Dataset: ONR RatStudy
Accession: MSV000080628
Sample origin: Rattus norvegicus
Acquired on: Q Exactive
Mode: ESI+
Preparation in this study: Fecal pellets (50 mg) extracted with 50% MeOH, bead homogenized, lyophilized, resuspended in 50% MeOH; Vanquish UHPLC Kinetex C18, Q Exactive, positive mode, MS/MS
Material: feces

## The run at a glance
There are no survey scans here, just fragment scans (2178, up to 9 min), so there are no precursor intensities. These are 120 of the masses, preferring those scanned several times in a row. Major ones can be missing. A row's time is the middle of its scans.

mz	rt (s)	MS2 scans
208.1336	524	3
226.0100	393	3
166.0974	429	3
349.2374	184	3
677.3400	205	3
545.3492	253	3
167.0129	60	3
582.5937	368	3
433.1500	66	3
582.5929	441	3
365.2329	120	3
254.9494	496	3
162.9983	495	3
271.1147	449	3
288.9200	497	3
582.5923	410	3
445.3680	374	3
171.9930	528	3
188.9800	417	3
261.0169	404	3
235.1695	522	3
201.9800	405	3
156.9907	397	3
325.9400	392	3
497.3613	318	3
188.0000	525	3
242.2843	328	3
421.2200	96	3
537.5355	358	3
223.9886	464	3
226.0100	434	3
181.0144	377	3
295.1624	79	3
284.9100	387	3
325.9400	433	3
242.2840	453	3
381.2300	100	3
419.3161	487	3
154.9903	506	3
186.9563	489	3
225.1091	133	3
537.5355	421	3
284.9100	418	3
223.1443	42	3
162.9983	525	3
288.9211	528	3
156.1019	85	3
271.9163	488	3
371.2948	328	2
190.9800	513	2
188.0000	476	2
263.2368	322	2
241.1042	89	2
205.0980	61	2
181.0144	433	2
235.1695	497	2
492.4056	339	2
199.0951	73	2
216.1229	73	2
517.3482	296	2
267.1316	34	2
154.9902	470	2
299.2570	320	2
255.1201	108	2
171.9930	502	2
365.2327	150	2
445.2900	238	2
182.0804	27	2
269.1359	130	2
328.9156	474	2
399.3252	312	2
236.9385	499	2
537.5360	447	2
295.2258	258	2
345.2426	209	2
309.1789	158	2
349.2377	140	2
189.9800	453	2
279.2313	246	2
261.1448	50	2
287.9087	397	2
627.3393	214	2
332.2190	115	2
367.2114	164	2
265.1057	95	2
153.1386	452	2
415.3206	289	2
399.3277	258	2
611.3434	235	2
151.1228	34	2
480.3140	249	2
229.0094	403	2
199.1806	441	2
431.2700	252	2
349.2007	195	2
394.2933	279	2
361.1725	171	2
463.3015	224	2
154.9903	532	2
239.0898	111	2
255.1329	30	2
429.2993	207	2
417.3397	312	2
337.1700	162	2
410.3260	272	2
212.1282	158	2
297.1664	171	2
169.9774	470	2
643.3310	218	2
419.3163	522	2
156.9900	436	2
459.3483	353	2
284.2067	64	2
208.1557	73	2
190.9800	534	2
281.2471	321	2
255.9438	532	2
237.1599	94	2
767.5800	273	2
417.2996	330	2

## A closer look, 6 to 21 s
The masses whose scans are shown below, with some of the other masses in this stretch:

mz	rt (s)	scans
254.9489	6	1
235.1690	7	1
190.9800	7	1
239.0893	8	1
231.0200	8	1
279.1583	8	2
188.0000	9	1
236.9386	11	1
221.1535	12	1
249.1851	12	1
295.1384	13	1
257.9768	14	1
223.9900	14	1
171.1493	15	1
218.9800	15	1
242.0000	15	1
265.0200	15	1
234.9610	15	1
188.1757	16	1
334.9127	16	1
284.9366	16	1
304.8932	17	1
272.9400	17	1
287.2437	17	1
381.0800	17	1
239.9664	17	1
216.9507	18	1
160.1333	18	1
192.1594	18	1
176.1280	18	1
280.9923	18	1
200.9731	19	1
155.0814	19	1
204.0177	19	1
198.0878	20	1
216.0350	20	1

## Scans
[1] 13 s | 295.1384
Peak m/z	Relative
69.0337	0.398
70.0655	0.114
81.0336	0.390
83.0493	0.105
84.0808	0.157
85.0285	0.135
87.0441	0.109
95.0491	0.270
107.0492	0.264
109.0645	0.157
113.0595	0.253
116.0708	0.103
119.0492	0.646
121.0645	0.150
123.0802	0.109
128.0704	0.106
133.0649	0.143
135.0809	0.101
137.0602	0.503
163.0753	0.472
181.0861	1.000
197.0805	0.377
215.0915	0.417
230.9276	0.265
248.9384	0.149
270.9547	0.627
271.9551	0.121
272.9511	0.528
Fragments with one fitting formula: 135.0809 C9H11O+, 116.0708 C5H10NO2+, 87.0441 C4H7O2+, 85.0285 C4H5O2+, 84.0808 C5H10N+, 70.0655 C4H8N+. Commonly read as 84.0808 (lysine or pipecolate immonium), though other structures fit.

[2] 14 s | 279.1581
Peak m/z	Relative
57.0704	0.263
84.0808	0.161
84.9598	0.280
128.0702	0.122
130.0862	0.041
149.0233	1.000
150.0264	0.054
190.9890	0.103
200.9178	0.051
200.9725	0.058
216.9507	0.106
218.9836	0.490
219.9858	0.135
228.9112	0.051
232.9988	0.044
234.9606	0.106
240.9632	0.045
Fragments with one fitting formula: 84.0808 C5H10N+, 57.0704 C4H9+. Commonly read as 84.0808 (lysine or pipecolate immonium), though other structures fit.

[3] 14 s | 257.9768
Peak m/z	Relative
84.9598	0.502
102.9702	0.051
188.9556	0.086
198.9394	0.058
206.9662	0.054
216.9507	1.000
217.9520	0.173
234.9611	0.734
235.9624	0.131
Likely inorganic or metal-containing ion. Confidence 0.80.

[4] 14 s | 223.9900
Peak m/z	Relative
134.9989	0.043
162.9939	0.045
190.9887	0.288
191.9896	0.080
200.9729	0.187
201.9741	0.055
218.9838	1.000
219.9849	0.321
Likely metal adduct ion. Confidence 0.58.

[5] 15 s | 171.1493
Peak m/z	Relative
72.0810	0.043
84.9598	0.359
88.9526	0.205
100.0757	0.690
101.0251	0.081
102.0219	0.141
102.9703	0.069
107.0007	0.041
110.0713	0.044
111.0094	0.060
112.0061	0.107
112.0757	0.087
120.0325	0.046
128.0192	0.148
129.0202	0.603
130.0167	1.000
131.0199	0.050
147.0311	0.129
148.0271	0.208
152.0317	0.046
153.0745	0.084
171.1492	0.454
Ion formula probably C9H19N2O+. A better scan would help confirm this. Some main peaks are unassigned, so the spectrum may be mixed.

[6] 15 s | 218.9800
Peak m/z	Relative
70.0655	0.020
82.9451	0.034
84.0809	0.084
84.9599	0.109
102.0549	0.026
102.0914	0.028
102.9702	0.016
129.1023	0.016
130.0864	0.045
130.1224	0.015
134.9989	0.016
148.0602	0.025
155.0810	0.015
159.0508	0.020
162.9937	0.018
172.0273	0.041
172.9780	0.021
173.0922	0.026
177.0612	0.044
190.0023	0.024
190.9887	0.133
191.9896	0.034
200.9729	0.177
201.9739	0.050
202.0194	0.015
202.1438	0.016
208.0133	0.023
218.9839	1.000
Likely inorganic or metal-containing ion. A better scan would help confirm this. Confidence 0.78.

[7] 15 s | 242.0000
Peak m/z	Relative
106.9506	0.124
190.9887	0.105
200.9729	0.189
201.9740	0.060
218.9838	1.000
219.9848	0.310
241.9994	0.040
Likely inorganic or metal-containing ion. Confidence 0.80.

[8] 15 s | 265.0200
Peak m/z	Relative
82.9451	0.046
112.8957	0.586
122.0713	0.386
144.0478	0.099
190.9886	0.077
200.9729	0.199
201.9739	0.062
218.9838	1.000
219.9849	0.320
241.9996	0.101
Likely inorganic or metal-containing ion. A better scan would help confirm this. Confidence 0.77.

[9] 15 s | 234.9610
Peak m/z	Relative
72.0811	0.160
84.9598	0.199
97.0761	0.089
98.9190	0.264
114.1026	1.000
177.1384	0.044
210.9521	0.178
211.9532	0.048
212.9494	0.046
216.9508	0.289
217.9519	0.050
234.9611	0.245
Likely calcium adduct ion: CaC8H5NO3S+. Confidence 0.56.

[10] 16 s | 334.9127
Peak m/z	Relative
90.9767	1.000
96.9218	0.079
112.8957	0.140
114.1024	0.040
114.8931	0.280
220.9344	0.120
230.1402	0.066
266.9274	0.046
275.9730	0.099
Likely inorganic or metal-containing ion. Confidence 0.80.

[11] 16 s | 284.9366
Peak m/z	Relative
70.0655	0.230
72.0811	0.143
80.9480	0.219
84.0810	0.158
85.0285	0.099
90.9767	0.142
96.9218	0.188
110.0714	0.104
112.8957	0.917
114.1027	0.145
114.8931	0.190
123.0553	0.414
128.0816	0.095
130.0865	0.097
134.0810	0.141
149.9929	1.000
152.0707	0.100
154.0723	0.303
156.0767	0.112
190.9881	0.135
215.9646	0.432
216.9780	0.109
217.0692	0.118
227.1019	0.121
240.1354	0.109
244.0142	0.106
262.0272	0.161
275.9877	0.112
Fragments with one fitting formula: 84.0810 C5H10N+, 72.0811 C4H10N+, 70.0655 C4H8N+. Commonly read as 84.0810 (lysine or pipecolate immonium), 70.0655 (proline immonium), though other structures fit.

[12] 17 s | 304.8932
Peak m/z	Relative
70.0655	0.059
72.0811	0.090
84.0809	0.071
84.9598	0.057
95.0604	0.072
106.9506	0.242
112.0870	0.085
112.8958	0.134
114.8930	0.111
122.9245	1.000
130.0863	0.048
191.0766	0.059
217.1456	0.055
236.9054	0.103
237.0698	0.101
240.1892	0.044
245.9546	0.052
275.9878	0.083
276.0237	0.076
Likely inorganic or metal-containing ion. A better scan would help confirm this. Confidence 0.78.

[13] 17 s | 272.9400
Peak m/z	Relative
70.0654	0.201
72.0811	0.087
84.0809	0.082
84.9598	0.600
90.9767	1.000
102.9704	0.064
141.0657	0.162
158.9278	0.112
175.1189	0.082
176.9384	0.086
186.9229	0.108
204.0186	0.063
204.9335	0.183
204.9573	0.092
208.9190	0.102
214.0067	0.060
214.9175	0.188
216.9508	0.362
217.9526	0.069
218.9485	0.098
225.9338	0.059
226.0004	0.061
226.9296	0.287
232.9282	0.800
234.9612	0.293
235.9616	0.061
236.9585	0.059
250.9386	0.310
Likely inorganic or metal-containing ion. Confidence 0.80.

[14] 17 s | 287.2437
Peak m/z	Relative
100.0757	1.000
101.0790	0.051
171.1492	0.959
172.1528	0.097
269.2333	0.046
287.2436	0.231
Likely N1,N12-Diacetylspermine, CC(=O)NCCCNCCCCNCCCNC(C)=O (C14H30N4O2, [M+H]+). Confidence 0.73.
Structure candidates for C14H30N4O2 [M+H]+, most likely first:
  N1,N12-Diacetylspermine, CC(=O)NCCCNCCCCNCCCNC(C)=O 0.73
  other 0.27
Fragment ions:
  100.0757: C5H10NO+
  171.1492: C9H19N2O+
  269.2333: C14H29N4O+
  287.2436: C14H31N4O2+ (precursor)

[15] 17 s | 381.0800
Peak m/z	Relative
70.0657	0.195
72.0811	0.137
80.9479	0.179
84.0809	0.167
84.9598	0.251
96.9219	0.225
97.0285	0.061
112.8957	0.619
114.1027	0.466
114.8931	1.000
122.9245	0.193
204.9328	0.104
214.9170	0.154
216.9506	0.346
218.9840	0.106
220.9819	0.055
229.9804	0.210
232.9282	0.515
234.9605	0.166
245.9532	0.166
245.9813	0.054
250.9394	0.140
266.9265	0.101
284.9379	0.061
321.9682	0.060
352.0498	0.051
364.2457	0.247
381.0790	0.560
Likely inorganic or metal-containing ion. Confidence 0.80.

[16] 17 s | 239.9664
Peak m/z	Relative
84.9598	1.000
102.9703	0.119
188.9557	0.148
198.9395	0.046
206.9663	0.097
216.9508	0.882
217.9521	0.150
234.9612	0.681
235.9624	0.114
Likely inorganic or metal-containing ion. Confidence 0.80.

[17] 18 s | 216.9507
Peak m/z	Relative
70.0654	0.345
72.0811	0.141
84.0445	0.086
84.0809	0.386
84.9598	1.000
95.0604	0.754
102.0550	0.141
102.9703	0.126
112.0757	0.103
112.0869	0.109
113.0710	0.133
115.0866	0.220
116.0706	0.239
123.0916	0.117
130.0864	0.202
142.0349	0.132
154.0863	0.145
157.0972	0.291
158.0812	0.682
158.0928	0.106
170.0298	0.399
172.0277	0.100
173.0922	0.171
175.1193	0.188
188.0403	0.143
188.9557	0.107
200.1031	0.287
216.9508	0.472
Mass differences fit CO to 188.9557.

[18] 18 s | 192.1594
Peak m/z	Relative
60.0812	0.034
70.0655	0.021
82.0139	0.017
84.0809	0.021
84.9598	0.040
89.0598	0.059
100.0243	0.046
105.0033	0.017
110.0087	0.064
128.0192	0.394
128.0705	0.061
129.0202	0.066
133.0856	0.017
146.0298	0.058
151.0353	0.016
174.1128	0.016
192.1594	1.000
Ion formula probably C9H22NO3+.

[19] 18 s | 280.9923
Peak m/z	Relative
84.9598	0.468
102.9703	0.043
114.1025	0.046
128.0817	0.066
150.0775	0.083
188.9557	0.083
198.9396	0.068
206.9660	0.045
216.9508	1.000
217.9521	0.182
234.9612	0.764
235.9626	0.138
Likely inorganic or metal-containing ion. Confidence 0.80.

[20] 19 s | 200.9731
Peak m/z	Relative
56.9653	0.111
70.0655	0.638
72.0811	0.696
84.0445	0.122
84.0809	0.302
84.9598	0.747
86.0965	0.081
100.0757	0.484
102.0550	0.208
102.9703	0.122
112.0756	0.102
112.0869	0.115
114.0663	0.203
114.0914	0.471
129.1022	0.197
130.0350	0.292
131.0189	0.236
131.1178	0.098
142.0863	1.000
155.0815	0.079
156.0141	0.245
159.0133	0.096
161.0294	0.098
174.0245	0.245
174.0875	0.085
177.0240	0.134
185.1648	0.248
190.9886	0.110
Ion formula probably C7H2N2NaO2S+. This ion alone may not settle the call. Some main peaks are unassigned, so the spectrum may be mixed.

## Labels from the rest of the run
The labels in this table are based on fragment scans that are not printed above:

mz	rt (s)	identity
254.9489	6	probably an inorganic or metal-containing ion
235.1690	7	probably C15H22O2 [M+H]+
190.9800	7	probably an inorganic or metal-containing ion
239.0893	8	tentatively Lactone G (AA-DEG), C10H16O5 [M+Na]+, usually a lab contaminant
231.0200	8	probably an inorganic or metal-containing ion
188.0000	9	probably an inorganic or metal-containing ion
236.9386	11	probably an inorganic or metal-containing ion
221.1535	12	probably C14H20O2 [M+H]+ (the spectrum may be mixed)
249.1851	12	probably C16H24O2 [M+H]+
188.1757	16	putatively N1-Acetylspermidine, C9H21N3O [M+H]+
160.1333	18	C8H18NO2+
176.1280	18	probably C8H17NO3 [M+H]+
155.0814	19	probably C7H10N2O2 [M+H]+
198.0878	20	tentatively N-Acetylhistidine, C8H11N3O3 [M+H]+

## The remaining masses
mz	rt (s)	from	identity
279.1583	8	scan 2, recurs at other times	not assigned (perhaps background, or a peak's tail)
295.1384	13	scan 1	not assigned
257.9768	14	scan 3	probably an inorganic or metal-containing ion
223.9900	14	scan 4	probably a metal adduct ion
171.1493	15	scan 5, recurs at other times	tentatively C9H19N2O+ (the spectrum may be mixed) (perhaps background, or a peak's tail)
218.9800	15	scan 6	probably an inorganic or metal-containing ion
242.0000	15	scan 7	probably an inorganic or metal-containing ion
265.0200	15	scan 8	probably an inorganic or metal-containing ion
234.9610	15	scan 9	probably a calcium adduct ion
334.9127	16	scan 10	probably an inorganic or metal-containing ion
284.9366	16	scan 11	not assigned
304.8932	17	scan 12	probably an inorganic or metal-containing ion
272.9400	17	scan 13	probably an inorganic or metal-containing ion
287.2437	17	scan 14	likely N1,N12-Diacetylspermine, C14H30N4O2 [M+H]+
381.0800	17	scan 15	probably an inorganic or metal-containing ion
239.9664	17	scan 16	probably an inorganic or metal-containing ion
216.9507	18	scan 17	not assigned
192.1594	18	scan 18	tentatively C9H22NO3+
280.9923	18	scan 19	probably an inorganic or metal-containing ion
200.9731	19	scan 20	tentatively C7H2N2NaO2S+ (the spectrum may be mixed)
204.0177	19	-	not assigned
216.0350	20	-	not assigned